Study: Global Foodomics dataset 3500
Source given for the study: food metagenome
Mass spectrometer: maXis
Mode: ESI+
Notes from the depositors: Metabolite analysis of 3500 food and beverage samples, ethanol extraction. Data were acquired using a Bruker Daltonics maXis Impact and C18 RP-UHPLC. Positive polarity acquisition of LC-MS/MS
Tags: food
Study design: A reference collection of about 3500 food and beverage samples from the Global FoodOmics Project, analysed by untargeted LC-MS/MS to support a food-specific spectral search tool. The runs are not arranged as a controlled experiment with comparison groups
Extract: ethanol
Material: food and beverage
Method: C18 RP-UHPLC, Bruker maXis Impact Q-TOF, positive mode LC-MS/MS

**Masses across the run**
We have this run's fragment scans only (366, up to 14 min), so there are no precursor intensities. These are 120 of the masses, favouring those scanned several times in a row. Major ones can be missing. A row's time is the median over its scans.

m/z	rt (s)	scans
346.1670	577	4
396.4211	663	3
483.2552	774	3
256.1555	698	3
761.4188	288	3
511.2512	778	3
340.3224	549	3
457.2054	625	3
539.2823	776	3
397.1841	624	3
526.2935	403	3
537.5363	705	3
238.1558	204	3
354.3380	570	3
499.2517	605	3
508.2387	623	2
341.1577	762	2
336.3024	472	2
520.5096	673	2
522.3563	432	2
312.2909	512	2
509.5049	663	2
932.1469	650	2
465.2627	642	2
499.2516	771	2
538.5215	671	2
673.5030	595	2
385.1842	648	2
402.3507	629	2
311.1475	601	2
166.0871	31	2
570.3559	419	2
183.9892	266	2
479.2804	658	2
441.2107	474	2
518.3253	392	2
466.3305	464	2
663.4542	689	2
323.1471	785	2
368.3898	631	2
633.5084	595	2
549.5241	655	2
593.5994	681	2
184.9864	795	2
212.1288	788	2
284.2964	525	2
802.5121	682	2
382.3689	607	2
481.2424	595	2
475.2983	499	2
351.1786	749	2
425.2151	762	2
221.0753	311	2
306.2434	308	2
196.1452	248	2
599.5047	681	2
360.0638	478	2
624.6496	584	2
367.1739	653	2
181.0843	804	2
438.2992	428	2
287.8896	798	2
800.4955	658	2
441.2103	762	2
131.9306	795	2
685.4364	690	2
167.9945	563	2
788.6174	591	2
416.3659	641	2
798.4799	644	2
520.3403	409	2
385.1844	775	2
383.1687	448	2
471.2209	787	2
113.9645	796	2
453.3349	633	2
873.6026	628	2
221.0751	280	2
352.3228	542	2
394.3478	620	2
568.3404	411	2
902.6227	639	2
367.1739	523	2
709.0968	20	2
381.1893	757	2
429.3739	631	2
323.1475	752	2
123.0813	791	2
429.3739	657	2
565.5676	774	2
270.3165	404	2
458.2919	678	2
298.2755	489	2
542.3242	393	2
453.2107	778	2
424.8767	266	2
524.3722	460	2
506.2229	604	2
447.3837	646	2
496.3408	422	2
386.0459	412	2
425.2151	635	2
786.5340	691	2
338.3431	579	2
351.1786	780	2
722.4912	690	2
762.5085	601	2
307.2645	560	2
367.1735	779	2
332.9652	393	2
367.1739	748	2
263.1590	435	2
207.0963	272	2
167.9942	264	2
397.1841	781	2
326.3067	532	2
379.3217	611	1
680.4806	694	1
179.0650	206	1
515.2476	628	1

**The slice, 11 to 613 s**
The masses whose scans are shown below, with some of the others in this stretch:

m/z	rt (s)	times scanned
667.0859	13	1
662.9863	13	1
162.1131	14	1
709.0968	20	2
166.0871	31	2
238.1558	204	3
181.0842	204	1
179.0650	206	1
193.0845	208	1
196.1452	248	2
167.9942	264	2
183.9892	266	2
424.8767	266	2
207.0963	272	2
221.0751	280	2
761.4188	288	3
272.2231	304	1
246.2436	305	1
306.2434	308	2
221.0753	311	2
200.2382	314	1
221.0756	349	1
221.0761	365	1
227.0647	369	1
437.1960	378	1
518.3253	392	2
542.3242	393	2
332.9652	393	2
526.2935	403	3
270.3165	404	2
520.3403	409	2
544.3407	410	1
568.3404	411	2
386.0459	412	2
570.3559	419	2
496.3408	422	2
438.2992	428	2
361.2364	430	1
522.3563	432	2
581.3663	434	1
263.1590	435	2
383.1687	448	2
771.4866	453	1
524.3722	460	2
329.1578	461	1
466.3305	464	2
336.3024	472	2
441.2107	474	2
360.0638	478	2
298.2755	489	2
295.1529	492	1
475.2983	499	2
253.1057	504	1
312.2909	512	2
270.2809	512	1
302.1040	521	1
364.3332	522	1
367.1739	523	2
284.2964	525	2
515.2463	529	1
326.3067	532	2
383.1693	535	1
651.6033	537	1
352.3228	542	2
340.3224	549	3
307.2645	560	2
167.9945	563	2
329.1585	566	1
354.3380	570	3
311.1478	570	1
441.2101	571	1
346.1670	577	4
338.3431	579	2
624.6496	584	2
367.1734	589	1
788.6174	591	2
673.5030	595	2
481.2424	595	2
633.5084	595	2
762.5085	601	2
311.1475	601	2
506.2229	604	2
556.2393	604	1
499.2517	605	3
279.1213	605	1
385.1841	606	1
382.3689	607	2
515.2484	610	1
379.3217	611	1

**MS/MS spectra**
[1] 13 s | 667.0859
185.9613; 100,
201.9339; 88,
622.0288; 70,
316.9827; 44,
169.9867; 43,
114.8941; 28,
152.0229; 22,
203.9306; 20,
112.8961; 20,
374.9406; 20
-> Reads as inorganic or metal-containing ion.

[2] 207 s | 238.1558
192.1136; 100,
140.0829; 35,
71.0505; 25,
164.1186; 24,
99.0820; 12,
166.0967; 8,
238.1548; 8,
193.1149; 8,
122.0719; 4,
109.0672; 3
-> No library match. Ranked ion formulas (unconfirmed): C12H20N3O2+, score 0.42. By mass alone: 164.1186 C9H14N3+, 99.0820 C6H11O+, 71.0505 C4H7O+.

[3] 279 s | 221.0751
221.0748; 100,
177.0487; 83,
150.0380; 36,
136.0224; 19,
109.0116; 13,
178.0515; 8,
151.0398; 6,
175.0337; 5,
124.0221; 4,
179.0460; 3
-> Fragments: 177.0487 C9H9N2S+, 175.0337 C9H7N2S+, 150.0380 C8H8NS+, 136.0224 C7H6NS+, 124.0221 C6H6NS+. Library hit: 2-(4-Morpholinyl)benzothiazole; C11H12N2OS; [M+H]+; c1ccc2sc(N3CCOCC3)nc2c1. Isomers are not excluded. Class: Organoheterocyclic compounds / Benzothiazoles.

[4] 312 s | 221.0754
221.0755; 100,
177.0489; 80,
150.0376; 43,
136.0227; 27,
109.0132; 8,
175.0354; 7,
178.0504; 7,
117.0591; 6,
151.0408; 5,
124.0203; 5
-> Assigned product ions: 177.0489 C9H9N2S+, 150.0376 C8H8NS+. C11H12N2OS, seen as [M+H]+. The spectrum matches 2-(4-Morpholinyl)benzothiazole, c1ccc2sc(N3CCOCC3)nc2c1 (MSI level 2). Class: Organoheterocyclic compounds > Benzothiazoles.

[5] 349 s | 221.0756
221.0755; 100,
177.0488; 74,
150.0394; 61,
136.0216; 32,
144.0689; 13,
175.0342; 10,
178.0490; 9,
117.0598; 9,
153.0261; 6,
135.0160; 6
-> Fragment formulas: 177.0488 C9H9N2S+, 175.0342 C9H7N2S+, 136.0216 C7H6NS+. Level 2: 2-(4-Morpholinyl)benzothiazole | C11H12N2OS | [M+H]+ | c1ccc2sc(N3CCOCC3)nc2c1. Belongs to Benzothiazoles.

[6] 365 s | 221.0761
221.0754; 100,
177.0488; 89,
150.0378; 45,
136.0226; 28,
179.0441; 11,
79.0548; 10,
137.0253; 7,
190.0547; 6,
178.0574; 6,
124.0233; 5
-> Assigned ions: 177.0488 C9H9N2S+, 150.0378 C8H8NS+, 136.0226 C7H6NS+, 124.0233 C6H6NS+, 79.0548 C6H7+. 2-(4-Morpholinyl)benzothiazole, c1ccc2sc(N3CCOCC3)nc2c1; C11H12N2OS, [M+H]+. No standard was run. Class: Benzothiazoles.
Candidates for C11H12N2OS [M+H]+, with the chance of each:
2-(4-Morpholinyl)benzothiazole, c1ccc2sc(N3CCOCC3)nc2c1 0.91
other 0.09

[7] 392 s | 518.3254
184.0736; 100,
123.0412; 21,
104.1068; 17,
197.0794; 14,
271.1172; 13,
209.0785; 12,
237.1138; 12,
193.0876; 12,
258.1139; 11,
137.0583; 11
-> Assigned product ions: 258.1139 C15H16NO3+, 193.0876 C11H13O3+, 184.0736 C5H15NO4P+, 104.1068 C5H14NO+. Level 3: LPC 18:3 | C26H48NO7P | [M+H]+.

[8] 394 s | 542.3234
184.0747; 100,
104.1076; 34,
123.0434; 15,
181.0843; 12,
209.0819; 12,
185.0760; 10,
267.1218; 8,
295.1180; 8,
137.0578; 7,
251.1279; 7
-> Assigned ions: 184.0747 C5H15NO4P+, 104.1076 C5H14NO+. Fragments are those of a lysophosphatidylcholine. Mass fits LPC 20:5, C28H48NO7P, as [M+H]+.

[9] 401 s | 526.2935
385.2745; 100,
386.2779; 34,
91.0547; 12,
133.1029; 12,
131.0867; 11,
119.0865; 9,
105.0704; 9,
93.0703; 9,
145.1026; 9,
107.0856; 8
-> Level 3: LPE 22:6 | C27H44NO7P | [M+H]+.

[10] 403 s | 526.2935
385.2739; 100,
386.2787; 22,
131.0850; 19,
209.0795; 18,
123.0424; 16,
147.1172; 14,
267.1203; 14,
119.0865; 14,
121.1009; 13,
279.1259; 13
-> lysophosphatidylethanolamine; LPE 22:6; C27H44NO7P; [M+H]+.

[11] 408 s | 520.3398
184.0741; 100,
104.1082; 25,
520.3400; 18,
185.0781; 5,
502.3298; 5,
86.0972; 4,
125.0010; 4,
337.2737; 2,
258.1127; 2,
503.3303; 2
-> Assigned product ions: 502.3298 C26H49NO6P+, 184.0741 C5H15NO4P+, 125.0010 C2H6O4P+, 104.1082 C5H14NO+, 86.0972 C5H12N+. Level 3: LPC 18:2 | C26H50NO7P | [M+H]+.

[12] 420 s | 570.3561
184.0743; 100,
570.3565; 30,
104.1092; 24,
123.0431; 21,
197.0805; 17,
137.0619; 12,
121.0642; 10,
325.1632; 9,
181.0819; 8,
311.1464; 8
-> Peaks explained: 311.1464 C23H19O+, 184.0743 C5H15NO4P+. Fragments are those of a lysophosphatidylcholine. Mass fits LPC 22:5, C30H52NO7P, as [M+H]+. The chain is known only by its carbons and double bonds.

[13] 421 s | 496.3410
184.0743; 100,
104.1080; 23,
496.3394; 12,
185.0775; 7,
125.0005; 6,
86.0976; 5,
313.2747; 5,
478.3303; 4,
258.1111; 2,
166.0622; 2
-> Fragment formulas: 313.2747 C19H37O3+, 184.0743 C5H15NO4P+, 125.0005 C2H6O4P+, 104.1080 C5H14NO+, 86.0976 C5H12N+. Level 3: LPC 16:0 | C24H50NO7P | [M+H]+. Branching and the place of the chain on the backbone are not determined.

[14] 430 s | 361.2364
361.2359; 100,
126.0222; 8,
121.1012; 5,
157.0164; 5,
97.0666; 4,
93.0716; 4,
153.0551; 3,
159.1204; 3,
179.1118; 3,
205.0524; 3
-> Best ion formula, uncertain: C20H34NaO4+. A better scan would help confirm this.

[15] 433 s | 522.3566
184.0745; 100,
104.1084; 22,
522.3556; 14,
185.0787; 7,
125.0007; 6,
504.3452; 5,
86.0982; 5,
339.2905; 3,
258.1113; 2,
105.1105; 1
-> Assigned ions: 184.0745 C5H15NO4P+, 125.0007 C2H6O4P+, 104.1084 C5H14NO+. Fragments are those of a lysophosphatidylcholine. Mass fits LPC 18:1, C26H52NO7P, as [M+H]+. The chain is known only by its carbons and double bonds.

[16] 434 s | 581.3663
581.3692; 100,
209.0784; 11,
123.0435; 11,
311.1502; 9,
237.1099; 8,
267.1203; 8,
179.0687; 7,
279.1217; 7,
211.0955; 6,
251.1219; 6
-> Best ion formula, uncertain: C30H54NaO9+. This ion alone may not settle the call.

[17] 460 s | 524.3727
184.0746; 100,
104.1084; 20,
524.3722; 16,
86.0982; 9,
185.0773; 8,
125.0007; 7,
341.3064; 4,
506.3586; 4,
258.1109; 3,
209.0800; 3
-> Fragment formulas: 341.3064 C21H41O3+, 184.0746 C5H15NO4P+, 125.0007 C2H6O4P+, 104.1084 C5H14NO+. Lipid: LPC 18:0 (C26H54NO7P, [M+H]+).

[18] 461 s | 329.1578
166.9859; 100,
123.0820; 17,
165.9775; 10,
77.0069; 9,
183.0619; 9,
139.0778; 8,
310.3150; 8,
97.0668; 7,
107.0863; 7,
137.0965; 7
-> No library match. No confident formula. By mass alone: 107.0863 C8H11+.

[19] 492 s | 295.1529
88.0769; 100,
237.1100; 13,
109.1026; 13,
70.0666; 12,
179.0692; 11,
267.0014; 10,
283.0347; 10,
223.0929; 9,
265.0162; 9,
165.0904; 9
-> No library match. No confident formula. By mass alone: 109.1026 C8H13+, 88.0769 C4H10NO+, 70.0666 C4H8N+.

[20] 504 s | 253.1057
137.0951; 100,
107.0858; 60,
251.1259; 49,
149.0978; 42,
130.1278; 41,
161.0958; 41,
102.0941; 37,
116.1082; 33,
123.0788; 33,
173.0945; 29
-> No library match. No confident formula. By mass alone: 116.1082 C6H14NO+, 107.0858 C8H11+.

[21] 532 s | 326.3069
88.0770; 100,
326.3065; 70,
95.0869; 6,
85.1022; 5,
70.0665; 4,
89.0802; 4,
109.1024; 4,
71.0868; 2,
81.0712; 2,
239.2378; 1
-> Assigned product ions: 95.0869 C7H11+, 88.0770 C4H10NO+. Composition C20H40NO2+; not identified further.

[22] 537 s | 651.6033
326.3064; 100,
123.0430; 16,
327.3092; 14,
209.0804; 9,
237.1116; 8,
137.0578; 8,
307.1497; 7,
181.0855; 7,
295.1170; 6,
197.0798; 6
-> Best ion formula, uncertain: C40H79N2O4+.

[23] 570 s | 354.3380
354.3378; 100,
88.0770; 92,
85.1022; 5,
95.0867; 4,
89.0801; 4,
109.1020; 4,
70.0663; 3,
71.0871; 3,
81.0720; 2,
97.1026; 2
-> Ion C22H44NO2+, likely [M+H]+ of C22H43NO2; structure open.
Candidates for C22H43NO2 [M+H]+, with the chance of each:
1-morpholin-4-yloctadecan-1-one, CCCCCCCCCCCCCCCCCC(=O)N1CCOCC1 0.27
other 0.73

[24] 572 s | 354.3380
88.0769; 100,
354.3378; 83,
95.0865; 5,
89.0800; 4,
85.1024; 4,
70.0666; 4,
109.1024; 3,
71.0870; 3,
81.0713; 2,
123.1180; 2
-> Assigned ions: 95.0865 C7H11+, 88.0769 C4H10NO+, 85.1024 C6H13+. Ion C22H44NO2+, likely [M+H]+ of C22H43NO2; structure open.
Candidates for C22H43NO2 [M+H]+, with the chance of each:
1-morpholin-4-yloctadecan-1-one, CCCCCCCCCCCCCCCCCC(=O)N1CCOCC1 0.27
other 0.73

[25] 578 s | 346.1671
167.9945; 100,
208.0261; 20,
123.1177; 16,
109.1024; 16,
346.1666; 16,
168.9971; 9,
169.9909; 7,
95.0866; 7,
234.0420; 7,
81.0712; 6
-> Best ion formula, uncertain: C19H24NO5+. This spectrum alone may not be enough to confirm it.

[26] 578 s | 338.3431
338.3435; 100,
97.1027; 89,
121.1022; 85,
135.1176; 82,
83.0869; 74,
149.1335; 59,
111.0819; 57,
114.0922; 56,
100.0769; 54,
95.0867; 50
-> Assigned product ions: 135.1176 C10H15+, 121.1022 C9H13+, 97.1027 C7H13+. Ion C22H44NO+, likely [M+H]+ of C22H43NO; structure open. Class: Fatty Acyls.

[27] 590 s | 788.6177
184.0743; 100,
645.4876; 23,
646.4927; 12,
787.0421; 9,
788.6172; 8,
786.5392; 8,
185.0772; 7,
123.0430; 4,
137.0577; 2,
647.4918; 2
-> Assigned product ions: 645.4876 C36H70O7P+, 184.0743 C5H15NO4P+. [M+H]+ of PC 36:1, C44H86NO8P (rule-based lipid annotation).

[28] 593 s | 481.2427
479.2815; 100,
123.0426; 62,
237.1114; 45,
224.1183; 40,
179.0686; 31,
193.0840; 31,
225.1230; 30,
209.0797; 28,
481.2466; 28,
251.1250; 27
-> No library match. No confident formula.

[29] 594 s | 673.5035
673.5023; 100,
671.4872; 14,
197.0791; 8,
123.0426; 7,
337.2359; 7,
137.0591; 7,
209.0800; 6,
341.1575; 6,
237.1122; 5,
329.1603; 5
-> Fragment formulas: 337.2359 C18H34NaO4+, 197.0791 C8H14NaO4+. Best ion formula, uncertain: C39H70NaO7+.

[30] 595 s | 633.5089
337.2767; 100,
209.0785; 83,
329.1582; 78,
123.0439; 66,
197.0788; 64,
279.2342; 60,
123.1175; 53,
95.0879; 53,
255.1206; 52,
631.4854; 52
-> Best ion formula, uncertain: C39H69O6+. This ion alone may not settle the call.

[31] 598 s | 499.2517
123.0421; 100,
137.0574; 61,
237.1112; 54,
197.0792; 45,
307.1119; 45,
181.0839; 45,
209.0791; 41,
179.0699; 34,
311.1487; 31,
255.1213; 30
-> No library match. No confident formula.

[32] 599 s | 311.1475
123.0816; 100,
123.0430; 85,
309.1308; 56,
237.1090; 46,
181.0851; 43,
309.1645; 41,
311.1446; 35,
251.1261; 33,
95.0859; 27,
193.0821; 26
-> Best ion formula, uncertain: C14H24NaO6+. A better scan would help confirm this.

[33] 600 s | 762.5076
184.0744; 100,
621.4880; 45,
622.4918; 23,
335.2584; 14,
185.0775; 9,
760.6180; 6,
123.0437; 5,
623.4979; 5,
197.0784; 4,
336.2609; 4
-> Composition C43H73NO8P+; not identified further.

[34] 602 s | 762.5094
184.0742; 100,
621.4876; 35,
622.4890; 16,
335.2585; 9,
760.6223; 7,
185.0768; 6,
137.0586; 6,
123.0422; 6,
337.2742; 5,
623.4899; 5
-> Peaks explained: 337.2742 C21H37O3+, 184.0742 C5H15NO4P+. Composition C43H73NO8P+; not identified further. Class: Glycerophospholipids.

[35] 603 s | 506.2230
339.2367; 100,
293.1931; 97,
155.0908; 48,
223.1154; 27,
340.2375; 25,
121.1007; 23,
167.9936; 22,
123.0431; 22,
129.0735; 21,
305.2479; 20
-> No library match. No confident formula.

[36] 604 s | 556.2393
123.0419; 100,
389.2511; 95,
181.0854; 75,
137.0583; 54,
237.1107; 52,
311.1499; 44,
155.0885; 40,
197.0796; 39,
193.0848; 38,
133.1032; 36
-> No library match. No confident formula.

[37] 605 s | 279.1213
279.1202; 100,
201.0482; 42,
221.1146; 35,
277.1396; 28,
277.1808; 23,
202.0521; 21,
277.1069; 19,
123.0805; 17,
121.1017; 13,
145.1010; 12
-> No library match. No confident formula. By mass alone: 121.1017 C9H13+.

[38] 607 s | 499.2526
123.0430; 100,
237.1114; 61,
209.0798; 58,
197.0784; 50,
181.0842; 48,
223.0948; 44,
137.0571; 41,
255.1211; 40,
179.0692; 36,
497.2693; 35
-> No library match. No confident formula.

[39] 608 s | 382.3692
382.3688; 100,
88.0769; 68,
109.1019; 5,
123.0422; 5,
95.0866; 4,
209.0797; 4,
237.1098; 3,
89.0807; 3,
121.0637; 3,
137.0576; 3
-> Best ion formula, uncertain: C24H48NO2+. A better scan would help confirm this.

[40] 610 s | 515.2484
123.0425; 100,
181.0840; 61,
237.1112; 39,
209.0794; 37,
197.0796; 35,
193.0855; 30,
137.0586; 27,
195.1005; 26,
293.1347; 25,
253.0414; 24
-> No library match. No confident formula.

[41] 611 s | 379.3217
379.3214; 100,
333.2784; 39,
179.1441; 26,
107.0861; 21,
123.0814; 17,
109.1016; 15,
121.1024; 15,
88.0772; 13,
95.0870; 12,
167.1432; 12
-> Assigned ions: 179.1441 C12H19O+, 121.1024 C9H13+, 109.1016 C8H13+, 107.0861 C8H11+. Composition C24H43O3+; not identified further.
Candidates for C24H42O3 [M+H]+, with the chance of each:
ethyl 11-(3,4-dimethyl-5-pentylfuran-2-yl)undecanoate, CCCCCc1oc(CCCCCCCCCCC(=O)OCC)c(C)c1C 0.22
CCCCCc1oc(CCCCCCCCCCCCC(=O)O)c(C)c1C 0.07
ethyl 13-(3,4-dimethyl-5-propylfuran-2-yl)tridecanoate, CCCc1oc(CCCCCCCCCCCCC(=O)OCC)c(C)c1C 0.06
other 0.65

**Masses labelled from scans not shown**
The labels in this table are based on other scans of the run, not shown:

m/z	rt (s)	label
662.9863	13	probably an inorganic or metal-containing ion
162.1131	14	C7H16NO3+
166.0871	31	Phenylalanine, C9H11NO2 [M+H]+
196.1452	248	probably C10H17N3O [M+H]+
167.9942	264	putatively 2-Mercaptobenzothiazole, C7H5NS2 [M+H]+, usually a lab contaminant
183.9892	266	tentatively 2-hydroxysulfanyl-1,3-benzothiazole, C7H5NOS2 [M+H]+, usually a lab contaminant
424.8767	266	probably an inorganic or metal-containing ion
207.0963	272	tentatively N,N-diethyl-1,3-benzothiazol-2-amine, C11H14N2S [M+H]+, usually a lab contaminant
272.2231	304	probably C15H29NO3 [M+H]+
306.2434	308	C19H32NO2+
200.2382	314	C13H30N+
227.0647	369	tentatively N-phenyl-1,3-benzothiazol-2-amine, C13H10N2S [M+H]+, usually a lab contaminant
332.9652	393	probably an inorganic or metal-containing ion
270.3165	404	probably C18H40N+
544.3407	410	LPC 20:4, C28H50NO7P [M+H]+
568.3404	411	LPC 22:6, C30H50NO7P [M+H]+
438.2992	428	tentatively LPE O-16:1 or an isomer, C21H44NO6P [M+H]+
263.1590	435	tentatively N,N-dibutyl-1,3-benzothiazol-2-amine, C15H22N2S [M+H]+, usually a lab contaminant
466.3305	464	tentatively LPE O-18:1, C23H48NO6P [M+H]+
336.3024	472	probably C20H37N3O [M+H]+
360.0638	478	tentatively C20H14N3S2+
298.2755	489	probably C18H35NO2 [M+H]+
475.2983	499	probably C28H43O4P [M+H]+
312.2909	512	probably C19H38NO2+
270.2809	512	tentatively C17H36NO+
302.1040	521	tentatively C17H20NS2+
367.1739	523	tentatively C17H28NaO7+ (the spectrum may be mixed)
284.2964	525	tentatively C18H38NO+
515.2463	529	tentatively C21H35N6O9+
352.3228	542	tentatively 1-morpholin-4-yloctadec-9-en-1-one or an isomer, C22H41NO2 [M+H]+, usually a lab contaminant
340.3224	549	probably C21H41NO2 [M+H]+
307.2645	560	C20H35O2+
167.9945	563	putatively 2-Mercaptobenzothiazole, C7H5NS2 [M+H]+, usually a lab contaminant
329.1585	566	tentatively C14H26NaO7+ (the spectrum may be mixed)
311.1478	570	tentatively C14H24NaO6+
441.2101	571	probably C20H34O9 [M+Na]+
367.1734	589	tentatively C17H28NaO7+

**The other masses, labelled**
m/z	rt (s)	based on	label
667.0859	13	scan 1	probably an inorganic or metal-containing ion
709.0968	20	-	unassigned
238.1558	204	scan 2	unassigned
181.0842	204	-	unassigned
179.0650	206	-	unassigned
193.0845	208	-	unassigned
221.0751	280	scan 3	putatively 2-(4-Morpholinyl)benzothiazole, C11H12N2OS [M+H]+, usually a lab contaminant
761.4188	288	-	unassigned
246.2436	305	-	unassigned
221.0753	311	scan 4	putatively 2-(4-Morpholinyl)benzothiazole, C11H12N2OS [M+H]+, usually a lab contaminant
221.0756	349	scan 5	putatively 2-(4-Morpholinyl)benzothiazole, C11H12N2OS [M+H]+, usually a lab contaminant
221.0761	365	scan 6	2-(4-Morpholinyl)benzothiazole, C11H12N2OS [M+H]+, usually a lab contaminant
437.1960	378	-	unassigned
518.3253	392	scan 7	LPC 18:3, C26H48NO7P [M+H]+
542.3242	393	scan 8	LPC 20:5, C28H48NO7P [M+H]+
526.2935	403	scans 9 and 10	LPE 22:6, C27H44NO7P [M+H]+
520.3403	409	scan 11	LPC 18:2, C26H50NO7P [M+H]+
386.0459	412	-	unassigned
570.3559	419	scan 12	LPC 22:5, C30H52NO7P [M+H]+
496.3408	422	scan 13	LPC 16:0, C24H50NO7P [M+H]+
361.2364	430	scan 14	tentatively C20H34NaO4+
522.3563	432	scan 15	LPC 18:1, C26H52NO7P [M+H]+
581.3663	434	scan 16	tentatively C30H54NaO9+
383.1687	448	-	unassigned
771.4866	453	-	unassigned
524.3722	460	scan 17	LPC 18:0, C26H54NO7P [M+H]+
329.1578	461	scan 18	unassigned
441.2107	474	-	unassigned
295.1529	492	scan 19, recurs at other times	unassigned (perhaps background, or a peak's tail)
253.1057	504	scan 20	unassigned
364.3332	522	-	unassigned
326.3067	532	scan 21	C20H40NO2+
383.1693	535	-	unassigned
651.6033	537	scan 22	tentatively C40H79N2O4+
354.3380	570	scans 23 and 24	probably C22H43NO2 [M+H]+
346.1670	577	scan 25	tentatively C19H24NO5+
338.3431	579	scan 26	probably C22H43NO [M+H]+
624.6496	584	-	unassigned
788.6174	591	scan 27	PC 36:1, C44H86NO8P [M+H]+
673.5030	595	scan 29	tentatively C39H70NaO7+
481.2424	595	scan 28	unassigned
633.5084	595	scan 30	tentatively C39H69O6+
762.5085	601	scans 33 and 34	C43H73NO8P+
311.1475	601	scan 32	tentatively C14H24NaO6+
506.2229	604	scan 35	unassigned
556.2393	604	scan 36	unassigned
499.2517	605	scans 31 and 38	unassigned
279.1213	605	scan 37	unassigned
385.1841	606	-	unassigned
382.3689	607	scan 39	tentatively C24H48NO2+
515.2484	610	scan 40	unassigned
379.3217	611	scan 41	C24H43O3+